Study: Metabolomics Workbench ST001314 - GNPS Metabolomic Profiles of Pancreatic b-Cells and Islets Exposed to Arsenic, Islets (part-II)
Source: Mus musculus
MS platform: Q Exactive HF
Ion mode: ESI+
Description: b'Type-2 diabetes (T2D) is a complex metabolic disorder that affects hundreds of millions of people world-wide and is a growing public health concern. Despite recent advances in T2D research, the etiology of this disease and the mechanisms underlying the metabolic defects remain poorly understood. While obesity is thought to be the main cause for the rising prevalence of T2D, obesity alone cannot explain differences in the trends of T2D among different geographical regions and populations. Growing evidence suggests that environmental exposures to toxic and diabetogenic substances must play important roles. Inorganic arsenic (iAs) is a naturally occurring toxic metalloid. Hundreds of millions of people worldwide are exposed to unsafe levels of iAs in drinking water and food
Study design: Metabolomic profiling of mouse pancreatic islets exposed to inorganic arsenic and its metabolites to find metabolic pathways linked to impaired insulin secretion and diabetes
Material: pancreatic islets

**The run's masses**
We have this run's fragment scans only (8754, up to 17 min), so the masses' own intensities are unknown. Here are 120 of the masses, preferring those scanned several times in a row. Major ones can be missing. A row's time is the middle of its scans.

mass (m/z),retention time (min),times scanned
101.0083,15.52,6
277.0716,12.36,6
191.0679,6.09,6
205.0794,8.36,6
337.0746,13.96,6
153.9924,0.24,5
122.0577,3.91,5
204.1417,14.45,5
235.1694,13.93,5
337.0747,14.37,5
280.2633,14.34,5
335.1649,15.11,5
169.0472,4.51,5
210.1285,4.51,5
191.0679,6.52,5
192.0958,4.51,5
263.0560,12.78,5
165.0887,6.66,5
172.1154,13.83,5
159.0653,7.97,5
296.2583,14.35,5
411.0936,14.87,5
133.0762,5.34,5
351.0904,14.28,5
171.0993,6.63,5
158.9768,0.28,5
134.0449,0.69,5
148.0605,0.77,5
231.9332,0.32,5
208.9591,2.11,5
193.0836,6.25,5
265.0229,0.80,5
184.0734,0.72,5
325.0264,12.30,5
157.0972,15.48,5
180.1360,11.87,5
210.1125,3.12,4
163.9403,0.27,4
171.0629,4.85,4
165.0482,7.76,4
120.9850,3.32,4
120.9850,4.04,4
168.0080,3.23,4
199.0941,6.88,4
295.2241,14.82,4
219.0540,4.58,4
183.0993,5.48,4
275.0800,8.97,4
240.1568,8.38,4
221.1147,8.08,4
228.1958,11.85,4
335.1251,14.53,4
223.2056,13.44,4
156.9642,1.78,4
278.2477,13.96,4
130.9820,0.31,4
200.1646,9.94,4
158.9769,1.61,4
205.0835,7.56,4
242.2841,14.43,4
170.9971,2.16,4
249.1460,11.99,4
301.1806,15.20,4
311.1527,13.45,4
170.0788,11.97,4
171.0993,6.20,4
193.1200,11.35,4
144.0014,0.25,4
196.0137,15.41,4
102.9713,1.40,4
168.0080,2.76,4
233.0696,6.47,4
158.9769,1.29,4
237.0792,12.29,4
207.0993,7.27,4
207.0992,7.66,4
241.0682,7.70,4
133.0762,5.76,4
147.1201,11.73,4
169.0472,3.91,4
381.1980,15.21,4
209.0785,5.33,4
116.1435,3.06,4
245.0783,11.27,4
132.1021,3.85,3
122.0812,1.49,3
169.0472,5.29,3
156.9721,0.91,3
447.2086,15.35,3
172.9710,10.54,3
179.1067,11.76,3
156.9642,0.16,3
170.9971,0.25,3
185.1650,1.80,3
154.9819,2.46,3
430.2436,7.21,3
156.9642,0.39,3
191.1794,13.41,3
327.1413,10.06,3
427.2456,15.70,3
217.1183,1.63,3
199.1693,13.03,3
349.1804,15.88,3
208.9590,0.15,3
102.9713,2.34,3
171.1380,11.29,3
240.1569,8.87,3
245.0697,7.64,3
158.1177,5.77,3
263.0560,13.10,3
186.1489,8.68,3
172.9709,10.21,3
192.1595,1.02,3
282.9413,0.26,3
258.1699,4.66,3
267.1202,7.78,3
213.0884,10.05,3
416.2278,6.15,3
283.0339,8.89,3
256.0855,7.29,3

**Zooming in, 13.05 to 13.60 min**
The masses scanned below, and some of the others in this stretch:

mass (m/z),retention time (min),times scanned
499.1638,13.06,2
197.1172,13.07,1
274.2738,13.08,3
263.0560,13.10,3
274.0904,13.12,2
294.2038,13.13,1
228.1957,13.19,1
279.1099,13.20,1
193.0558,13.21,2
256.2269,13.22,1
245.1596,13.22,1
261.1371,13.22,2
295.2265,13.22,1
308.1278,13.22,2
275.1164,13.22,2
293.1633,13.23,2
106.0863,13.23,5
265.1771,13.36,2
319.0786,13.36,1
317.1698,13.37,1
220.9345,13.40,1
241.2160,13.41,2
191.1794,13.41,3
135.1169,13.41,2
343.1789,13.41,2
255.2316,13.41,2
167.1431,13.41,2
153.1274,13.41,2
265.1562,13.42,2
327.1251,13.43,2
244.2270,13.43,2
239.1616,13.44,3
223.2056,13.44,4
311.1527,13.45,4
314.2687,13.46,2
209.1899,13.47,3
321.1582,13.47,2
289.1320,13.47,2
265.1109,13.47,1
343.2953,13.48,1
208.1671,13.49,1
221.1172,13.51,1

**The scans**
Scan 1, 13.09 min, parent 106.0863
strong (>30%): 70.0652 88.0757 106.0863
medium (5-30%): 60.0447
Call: Ion formula C4H12NO2+; adduct and structure open. Class: Organonitrogen compounds.
Peaks:
- 60.0447 C2H6NO+ loss of C2H6O
- 70.0652 C4H8N+ loss of 2 H2O
- 88.0757 C4H10NO+ loss of H2O
- 106.0863 C4H12NO2+ precursor

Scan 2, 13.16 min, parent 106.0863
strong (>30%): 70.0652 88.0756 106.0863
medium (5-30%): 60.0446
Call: [M+H]+ of C4H11NO2: Diethanolamine, OCCNCCO. Class: Organonitrogen compounds.
Peaks:
- 60.0446 C2H6NO+ loss of C2H6O
- 70.0652 C4H8N+ loss of 2 H2O
- 88.0756 C4H10NO+ loss of H2O
- 106.0863 C4H12NO2+ precursor
Chance of each structure for C4H11NO2 [M+H]+:
- Diethanolamine, OCCNCCO 0.92
- something else 0.08

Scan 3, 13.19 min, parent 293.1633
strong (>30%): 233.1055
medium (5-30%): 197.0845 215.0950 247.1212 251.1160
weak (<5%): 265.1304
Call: Reads as metal adduct ion.

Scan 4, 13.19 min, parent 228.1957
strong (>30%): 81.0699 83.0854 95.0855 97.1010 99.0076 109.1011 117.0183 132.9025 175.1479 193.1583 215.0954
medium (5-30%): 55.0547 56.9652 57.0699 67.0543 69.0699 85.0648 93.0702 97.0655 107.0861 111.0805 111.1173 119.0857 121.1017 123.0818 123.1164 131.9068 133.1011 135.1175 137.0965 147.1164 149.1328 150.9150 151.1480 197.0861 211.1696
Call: Ion formula C13H26NO2+; adduct and structure open. Class: Fatty Acyls.
Peaks:
- 55.0547 C4H7+ loss of C9H19NO2
- 57.0699 C4H9+ loss of C9H17NO2
- 67.0543 C5H7+ loss of C8H19NO2
- 69.0699 C5H9+ loss of C8H17NO2
- 81.0699 C6H9+ loss of C7H17NO2
- 83.0854 C6H11+ loss of C7H15NO2
- 85.0648 C5H9O+ loss of C8H17NO
- 93.0702 C7H9+
- 95.0855 C7H11+ loss of C6H15NO2
- 97.0655 C6H9O+ loss of C7H17NO
- 97.1010 C7H13+ loss of C6H13NO2
- 107.0861 C8H11+
- 109.1011 C8H13+ loss of C5H13NO2
- 111.0805 C7H11O+ loss of C6H15NO
- 111.1173 C8H15+ loss of C5H11NO2
- 119.0857 C9H11+
- 121.1017 C9H13+
- 123.1164 C9H15+ loss of C4H11NO2
- 133.1011 C10H13+
- 135.1175 C10H15+
- 147.1164 C11H15+
- 149.1328 C11H17+
- 151.1480 C11H19+ loss of C2H7NO2
- 175.1479 C13H19+ loss of 2 H2O + NH3
- 193.1583 C13H21O+ loss of H2O + NH3
- 211.1696 C13H23O2+ loss of NH3

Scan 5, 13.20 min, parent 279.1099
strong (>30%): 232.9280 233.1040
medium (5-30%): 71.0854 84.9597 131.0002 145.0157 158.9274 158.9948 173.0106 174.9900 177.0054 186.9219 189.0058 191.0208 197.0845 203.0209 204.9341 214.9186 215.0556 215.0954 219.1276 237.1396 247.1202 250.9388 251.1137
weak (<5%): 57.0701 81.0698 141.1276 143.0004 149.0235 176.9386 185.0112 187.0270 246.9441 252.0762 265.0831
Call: Reads as metal adduct ion.

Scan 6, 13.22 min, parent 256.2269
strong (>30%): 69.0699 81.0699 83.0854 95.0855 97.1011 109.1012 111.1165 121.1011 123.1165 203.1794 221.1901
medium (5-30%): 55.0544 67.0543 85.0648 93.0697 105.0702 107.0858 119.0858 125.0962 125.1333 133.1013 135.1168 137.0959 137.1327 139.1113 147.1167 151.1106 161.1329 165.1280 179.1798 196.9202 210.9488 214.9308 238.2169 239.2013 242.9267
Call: Ion formula C15H30NO2+; adduct and structure open.
Peaks:
- 55.0544 C4H7+
- 67.0543 C5H7+ loss of C10H23NO2
- 69.0699 C5H9+ loss of C10H21NO2
- 81.0699 C6H9+ loss of C9H21NO2
- 83.0854 C6H11+ loss of C9H19NO2
- 85.0648 C5H9O+ loss of C10H21NO
- 93.0697 C7H9+
- 95.0855 C7H11+ loss of C8H19NO2
- 97.1011 C7H13+ loss of C8H17NO2
- 105.0702 C8H9+
- 107.0858 C8H11+
- 109.1012 C8H13+ loss of C7H17NO2
- 111.1165 C8H15+ loss of C7H15NO2
- 119.0858 C9H11+
- 121.1011 C9H13+
- 123.1165 C9H15+ loss of C6H15NO2
- 125.0962 C8H13O+ loss of C7H17NO
- 125.1333 C9H17+ loss of C6H13NO2
- 133.1013 C10H13+
- 135.1168 C10H15+
- 137.0959 C9H13O+
- 137.1327 C10H17+ loss of C5H13NO2
- 139.1113 C9H15O+ loss of C6H15NO
- 161.1329 C12H17+
- 179.1798 C13H23+ loss of C2H7NO2
- 203.1794 C15H23+ loss of 2 H2O + NH3
- 221.1901 C15H25O+ loss of H2O + NH3
- 238.2169 C15H28NO+ loss of H2O
- 239.2013 C15H27O2+ loss of NH3

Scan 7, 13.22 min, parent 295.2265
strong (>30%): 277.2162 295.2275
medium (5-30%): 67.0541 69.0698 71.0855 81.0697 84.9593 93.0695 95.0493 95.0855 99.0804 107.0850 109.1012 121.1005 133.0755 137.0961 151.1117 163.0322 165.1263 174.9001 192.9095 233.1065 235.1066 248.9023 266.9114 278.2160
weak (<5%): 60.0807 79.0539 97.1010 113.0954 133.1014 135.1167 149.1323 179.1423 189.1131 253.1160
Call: Ion formula C18H31O3+; adduct and structure open.
Peaks:
- 67.0541 C5H7+
- 69.0698 C5H9+
- 71.0855 C5H11+
- 79.0539 C6H7+
- 81.0697 C6H9+
- 93.0695 C7H9+
- 95.0493 C6H7O+
- 95.0855 C7H11+
- 97.1010 C7H13+ loss of C11H18O3
- 99.0804 C6H11O+ loss of C12H20O2
- 107.0850 C8H11+ loss of C10H20O3
- 109.1012 C8H13+ loss of C10H18O3
- 113.0954 C7H13O+ loss of C11H18O2
- 121.1005 C9H13+ loss of C9H18O3
- 133.1014 C10H13+ loss of C8H18O3
- 135.1167 C10H15+ loss of C8H16O3
- 137.0961 C9H13O+ loss of C9H18O2
- 149.1323 C11H17+ loss of C7H14O3
- 151.1117 C10H15O+ loss of C8H16O2
- 165.1263 C11H17O+ loss of C7H14O2
- 179.1423 C12H19O+ loss of C6H12O2
- 277.2162 C18H29O2+ loss of H2O
- 295.2275 C18H31O3+ precursor

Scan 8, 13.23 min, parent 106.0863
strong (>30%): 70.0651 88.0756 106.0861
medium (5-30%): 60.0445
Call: Ion formula C4H12NO2+; adduct and structure open. Class: Organonitrogen compounds.
Peaks:
- 60.0445 C2H6NO+ loss of C2H6O
- 70.0651 C4H8N+ loss of 2 H2O
- 88.0756 C4H10NO+ loss of H2O
- 106.0861 C4H12NO2+ precursor

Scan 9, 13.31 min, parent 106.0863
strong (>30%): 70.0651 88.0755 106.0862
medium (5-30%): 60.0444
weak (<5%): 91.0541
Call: [M+H]+ of C4H11NO2: Diethanolamine, OCCNCCO. Class: Organonitrogen compounds.
Peaks:
- 60.0444 C2H6NO+ loss of C2H6O
- 70.0651 C4H8N+ loss of 2 H2O
- 88.0755 C4H10NO+ loss of H2O
- 106.0862 C4H12NO2+ precursor
Chance of each structure for C4H11NO2 [M+H]+:
- Diethanolamine, OCCNCCO 0.92
- something else 0.08

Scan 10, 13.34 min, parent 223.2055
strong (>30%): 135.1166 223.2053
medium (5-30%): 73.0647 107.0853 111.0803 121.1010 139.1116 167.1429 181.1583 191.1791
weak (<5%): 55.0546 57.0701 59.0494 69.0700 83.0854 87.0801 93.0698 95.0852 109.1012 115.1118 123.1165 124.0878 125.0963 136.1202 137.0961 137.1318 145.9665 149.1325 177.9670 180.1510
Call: Ion formula C15H27O+; adduct and structure open.
Peaks:
- 57.0701 C4H9+ loss of C11H18O
- 59.0494 C3H7O+ loss of C12H20
- 69.0700 C5H9+ loss of C10H18O
- 73.0647 C4H9O+ loss of C11H18
- 83.0854 C6H11+ loss of C9H16O
- 87.0801 C5H11O+ loss of C10H16
- 93.0698 C7H9+ loss of C8H18O
- 95.0852 C7H11+ loss of C8H16O
- 107.0853 C8H11+ loss of C7H16O
- 109.1012 C8H13+ loss of C7H14O
- 111.0803 C7H11O+ loss of C8H16
- 115.1118 C7H15O+ loss of C8H12
- 121.1010 C9H13+ loss of C6H14O
- 125.0963 C8H13O+ loss of C7H14
- 135.1166 C10H15+ loss of C5H12O
- 137.0961 C9H13O+ loss of C6H14
- 137.1318 C10H17+ loss of C5H10O
- 139.1116 C9H15O+ loss of C6H12
- 149.1325 C11H17+ loss of C4H10O
- 167.1429 C11H19O+ loss of C4H8
- 181.1583 C12H21O+ loss of C3H6
- 191.1791 C14H23+ loss of CH4O
- 223.2053 C15H27O+ precursor

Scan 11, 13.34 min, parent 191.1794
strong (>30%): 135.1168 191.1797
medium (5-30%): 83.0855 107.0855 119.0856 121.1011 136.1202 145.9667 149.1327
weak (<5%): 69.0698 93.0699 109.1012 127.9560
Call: Ion formula C14H23+; adduct and structure open.
Peaks:
- 83.0855 C6H11+ loss of C8H12
- 93.0699 C7H9+ loss of C7H14
- 107.0855 C8H11+ loss of C6H12
- 119.0856 C9H11+ loss of C5H12
- 121.1011 C9H13+ loss of C5H10
- 135.1168 C10H15+ loss of C4H8
- 149.1327 C11H17+ loss of C3H6
- 191.1797 C14H23+ precursor
Chance of each structure for C14H24O [M+H-H2O]+:
- CC(C)=CC1(O)C2(C)CCC(C2)C1(C)C 0.04
- 2-methyl-4-(2,6,6-trimethylcyclohexen-1-yl)but-3-en-2-ol, CC1=C(C=CC(C)(C)O)C(C)(C)CCC1 0.04
- 1,2,3,3,5,6-hexamethylbicyclo[2.2.2]oct-5-en-2-ol, CC1=C(C)C2(C)CCC1C(C)(C)C2(C)O 0.03
- something else 0.89

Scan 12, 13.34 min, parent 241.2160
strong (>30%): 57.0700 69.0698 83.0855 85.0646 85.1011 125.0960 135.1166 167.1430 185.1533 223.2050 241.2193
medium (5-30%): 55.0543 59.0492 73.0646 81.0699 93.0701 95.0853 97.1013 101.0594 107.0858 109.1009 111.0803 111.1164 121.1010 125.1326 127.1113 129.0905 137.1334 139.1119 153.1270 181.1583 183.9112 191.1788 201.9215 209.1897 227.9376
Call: Likely formula C15H28O2 ([M+H]+, ion C15H29O2+).
Peaks:
- 55.0543 C4H7+ loss of C11H22O2
- 57.0700 C4H9+ loss of C11H20O2
- 59.0492 C3H7O+ loss of C12H22O
- 69.0698 C5H9+ loss of C10H20O2
- 73.0646 C4H9O+ loss of C11H20O
- 81.0699 C6H9+ loss of C9H20O2
- 83.0855 C6H11+ loss of C9H18O2
- 85.0646 C5H9O+ loss of C10H20O
- 85.1011 C6H13+ loss of C9H16O2
- 93.0701 C7H9+
- 95.0853 C7H11+ loss of C8H18O2
- 97.1013 C7H13+ loss of C8H16O2
- 101.0594 C5H9O2+ loss of C10H20
- 107.0858 C8H11+
- 109.1009 C8H13+ loss of C7H16O2
- 111.0803 C7H11O+ loss of C8H18O
- 111.1164 C8H15+ loss of C7H14O2
- 121.1010 C9H13+
- 125.0960 C8H13O+ loss of C7H16O
- 125.1326 C9H17+ loss of C6H12O2
- 127.1113 C8H15O+ loss of C7H14O
- 129.0905 C7H13O2+ loss of C8H16
- 139.1119 C9H15O+ loss of C6H14O
- 153.1270 C10H17O+ loss of C5H12O
- 167.1430 C11H19O+ loss of C4H10O
- 181.1583 C12H21O+ loss of C3H8O
- 185.1533 C11H21O2+ loss of C4H8
- 191.1788 C14H23+
- 209.1897 C14H25O+ loss of CH4O
- 223.2050 C15H27O+ loss of H2O

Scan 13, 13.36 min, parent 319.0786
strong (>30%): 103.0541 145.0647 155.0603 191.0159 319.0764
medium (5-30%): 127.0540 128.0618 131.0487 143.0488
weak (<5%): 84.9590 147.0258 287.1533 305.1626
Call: Likely formula C20H14O2S ([M+H]+, ion C20H15O2S+). Class: Naphthalenes.
Peaks:
- 103.0541 C8H7+
- 127.0540 C10H7+ loss of C10H8O2S
- 128.0618 C10H8+•
- 131.0487 C9H7O+ loss of C11H8OS
- 143.0488 C10H7O+ loss of C10H8OS
- 145.0647 C10H9O+ loss of C10H6OS
- 191.0159 C10H7O2S+ loss of C10H8
- 319.0764 C20H15O2S+ precursor
Chance of each structure for C20H14O2S [M+H]+:
- 2-naphthalen-2-ylsulfonylnaphthalene, O=S(=O)(c1ccc2ccccc2c1)c1ccc2ccccc2c1 0.24
- 2-naphthalen-1-ylsulfonylnaphthalene, O=S(=O)(c1ccc2ccccc2c1)c1cccc2ccccc12 0.12
- 1-naphthalen-1-ylsulfonylnaphthalene, O=S(=O)(c1cccc2ccccc12)c1cccc2ccccc12 0.07
- something else 0.57

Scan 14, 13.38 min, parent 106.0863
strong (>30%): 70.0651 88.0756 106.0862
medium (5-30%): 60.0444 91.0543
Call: Ion formula C4H12NO2+; adduct and structure open. Class: Organonitrogen compounds.
Peaks:
- 60.0444 C2H6NO+ loss of C2H6O
- 70.0651 C4H8N+ loss of 2 H2O
- 88.0756 C4H10NO+ loss of H2O
- 106.0862 C4H12NO2+ precursor

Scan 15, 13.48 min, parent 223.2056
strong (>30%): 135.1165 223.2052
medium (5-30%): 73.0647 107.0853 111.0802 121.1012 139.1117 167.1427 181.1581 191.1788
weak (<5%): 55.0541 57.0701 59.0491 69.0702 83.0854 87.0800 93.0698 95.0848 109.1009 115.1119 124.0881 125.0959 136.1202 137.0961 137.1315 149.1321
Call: Comes out with scan 12, and together they fit one molecule, C15H28O2, as [M+H]+ there and [M+H-H2O]+ here. So this ion is probably C15H27O+.
Peaks:
- 57.0701 C4H9+ loss of C11H18O
- 59.0491 C3H7O+ loss of C12H20
- 69.0702 C5H9+ loss of C10H18O
- 73.0647 C4H9O+ loss of C11H18
- 83.0854 C6H11+ loss of C9H16O
- 87.0800 C5H11O+ loss of C10H16
- 93.0698 C7H9+ loss of C8H18O
- 95.0848 C7H11+ loss of C8H16O
- 107.0853 C8H11+ loss of C7H16O
- 109.1009 C8H13+ loss of C7H14O
- 111.0802 C7H11O+ loss of C8H16
- 115.1119 C7H15O+ loss of C8H12
- 121.1012 C9H13+ loss of C6H14O
- 125.0959 C8H13O+ loss of C7H14
- 135.1165 C10H15+ loss of C5H12O
- 137.0961 C9H13O+ loss of C6H14
- 137.1315 C10H17+ loss of C5H10O
- 139.1117 C9H15O+ loss of C6H12
- 149.1321 C11H17+ loss of C4H10O
- 167.1427 C11H19O+ loss of C4H8
- 181.1581 C12H21O+ loss of C3H6
- 191.1788 C14H23+ loss of CH4O
- 223.2052 C15H27O+ precursor

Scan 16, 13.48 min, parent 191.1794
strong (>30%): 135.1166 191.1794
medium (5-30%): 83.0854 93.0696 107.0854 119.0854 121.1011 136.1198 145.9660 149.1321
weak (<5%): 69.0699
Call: Ion formula C14H23+; adduct and structure open.
Peaks:
- 83.0854 C6H11+ loss of C8H12
- 93.0696 C7H9+ loss of C7H14
- 107.0854 C8H11+ loss of C6H12
- 119.0854 C9H11+ loss of C5H12
- 121.1011 C9H13+ loss of C5H10
- 135.1166 C10H15+ loss of C4H8
- 149.1321 C11H17+ loss of C3H6
- 191.1794 C14H23+ precursor

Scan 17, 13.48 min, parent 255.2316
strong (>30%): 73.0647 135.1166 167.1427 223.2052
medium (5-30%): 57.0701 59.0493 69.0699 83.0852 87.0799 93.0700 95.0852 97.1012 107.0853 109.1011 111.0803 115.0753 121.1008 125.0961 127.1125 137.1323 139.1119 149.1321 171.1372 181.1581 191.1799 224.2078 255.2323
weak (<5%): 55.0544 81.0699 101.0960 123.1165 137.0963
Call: Ion formula C16H31O2+; adduct and structure open.
Peaks:
- 57.0701 C4H9+ loss of C12H22O2
- 59.0493 C3H7O+ loss of C13H24O
- 69.0699 C5H9+ loss of C11H22O2
- 73.0647 C4H9O+ loss of C12H22O
- 83.0852 C6H11+ loss of C10H20O2
- 87.0799 C5H11O+ loss of C11H20O
- 93.0700 C7H9+
- 95.0852 C7H11+ loss of C9H20O2
- 97.1012 C7H13+ loss of C9H18O2
- 101.0960 C6H13O+ loss of C10H18O
- 107.0853 C8H11+
- 109.1011 C8H13+ loss of C8H18O2
- 111.0803 C7H11O+ loss of C9H20O
- 115.0753 C6H11O2+ loss of C10H20
- 121.1008 C9H13+
- 125.0961 C8H13O+ loss of C8H18O
- 127.1125 C8H15O+ loss of C8H16O
- 135.1166 C10H15+
- 137.0963 C9H13O+
- 137.1323 C10H17+ loss of C6H14O2
- 139.1119 C9H15O+ loss of C7H16O
- 167.1427 C11H19O+ loss of C5H12O
- 171.1372 C10H19O2+ loss of C6H12
- 181.1581 C12H21O+ loss of C4H10O
- 191.1799 C14H23+
- 223.2052 C15H27O+ loss of CH4O
- 255.2323 C16H31O2+ precursor

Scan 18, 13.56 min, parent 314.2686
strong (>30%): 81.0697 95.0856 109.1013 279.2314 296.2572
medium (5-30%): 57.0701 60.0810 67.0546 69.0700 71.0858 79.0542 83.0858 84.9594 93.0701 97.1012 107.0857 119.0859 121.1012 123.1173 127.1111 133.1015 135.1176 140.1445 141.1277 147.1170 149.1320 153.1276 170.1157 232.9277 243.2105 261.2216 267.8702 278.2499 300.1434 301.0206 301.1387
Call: Ion formula C18H36NO3+; adduct and structure open.
Peaks:
- 57.0701 C4H9+
- 67.0546 C5H7+
- 69.0700 C5H9+
- 71.0858 C5H11+
- 79.0542 C6H7+
- 81.0697 C6H9+
- 83.0858 C6H11+
- 93.0701 C7H9+
- 95.0856 C7H11+
- 97.1012 C7H13+
- 107.0857 C8H11+
- 109.1013 C8H13+
- 119.0859 C9H11+
- 121.1012 C9H13+
- 123.1173 C9H15+ loss of C9H21NO3
- 127.1111 C8H15O+ loss of C10H21NO2
- 133.1015 C10H13+
- 135.1176 C10H15+
- 141.1277 C9H17O+ loss of C9H19NO2
- 147.1170 C11H15+
- 149.1320 C11H17+
- 153.1276 C10H17O+ loss of C8H19NO2
- 243.2105 C18H27+
- 261.2216 C18H29O+ loss of 2 H2O + NH3
- 279.2314 C18H31O2+ loss of H2O + NH3
- 296.2572 C18H34NO2+ loss of H2O

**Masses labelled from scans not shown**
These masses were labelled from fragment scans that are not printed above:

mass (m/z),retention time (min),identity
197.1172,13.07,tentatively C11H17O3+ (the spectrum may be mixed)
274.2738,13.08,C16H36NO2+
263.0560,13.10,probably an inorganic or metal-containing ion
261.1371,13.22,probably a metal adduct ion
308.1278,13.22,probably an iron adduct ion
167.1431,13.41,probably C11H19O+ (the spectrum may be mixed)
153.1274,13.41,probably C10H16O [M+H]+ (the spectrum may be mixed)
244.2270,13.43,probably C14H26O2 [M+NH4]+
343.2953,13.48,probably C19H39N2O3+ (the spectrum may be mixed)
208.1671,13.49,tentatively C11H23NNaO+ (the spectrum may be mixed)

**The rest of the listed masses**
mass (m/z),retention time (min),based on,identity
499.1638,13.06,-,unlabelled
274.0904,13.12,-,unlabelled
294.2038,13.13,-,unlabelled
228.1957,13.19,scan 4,C13H26NO2+
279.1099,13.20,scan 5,probably a metal adduct ion
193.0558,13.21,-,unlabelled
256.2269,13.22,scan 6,C15H30NO2+
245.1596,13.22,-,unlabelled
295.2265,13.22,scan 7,C18H31O3+
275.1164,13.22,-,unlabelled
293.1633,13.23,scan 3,probably a metal adduct ion
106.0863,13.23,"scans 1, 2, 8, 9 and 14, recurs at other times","Diethanolamine, C4H11NO2 [M+H]+, usually a lab contaminant (perhaps background, or a peak's tail)"
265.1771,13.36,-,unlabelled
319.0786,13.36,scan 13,probably C20H14O2S [M+H]+
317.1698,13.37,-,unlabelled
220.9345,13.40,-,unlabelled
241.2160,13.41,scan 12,probably C15H28O2 [M+H]+
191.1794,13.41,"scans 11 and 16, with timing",probably [M+H-2H2O]+ of the molecule that gives 244.2270 (C14H26O2)
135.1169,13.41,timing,probably [M+H-H2O]+ of the molecule that gives 153.1274 (C10H16O)
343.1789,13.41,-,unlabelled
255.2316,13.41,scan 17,C16H31O2+
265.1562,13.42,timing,probably [M+K]+ of the molecule that gives 244.2270 (C14H26O2)
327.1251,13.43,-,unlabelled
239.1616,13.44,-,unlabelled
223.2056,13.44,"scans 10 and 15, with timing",probably [M+H-H2O]+ of the molecule that gives 241.2160 (C15H28O2)
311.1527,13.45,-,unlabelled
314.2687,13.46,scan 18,C18H36NO3+
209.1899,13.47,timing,probably [M+H-H2O]+ of the molecule that gives 244.2270 (C14H26O2)
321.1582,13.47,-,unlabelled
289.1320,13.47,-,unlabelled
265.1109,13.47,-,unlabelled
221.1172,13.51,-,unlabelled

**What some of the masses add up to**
- At 13.41 min, 2 masses probably come from one molecule, C15H28O2: 241.2160 [M+H]+ and 223.2056 [M+H-H2O]+.
- At 13.41 min, 2 masses probably come from one molecule, C10H16O: 153.1274 [M+H]+ and 135.1169 [M+H-H2O]+.
- At 13.43 min, 4 masses probably come from one molecule, C14H26O2: 244.2270 [M+NH4]+, 265.1562 [M+K]+, 209.1899 [M+H-H2O]+ and 191.1794 [M+H-2H2O]+.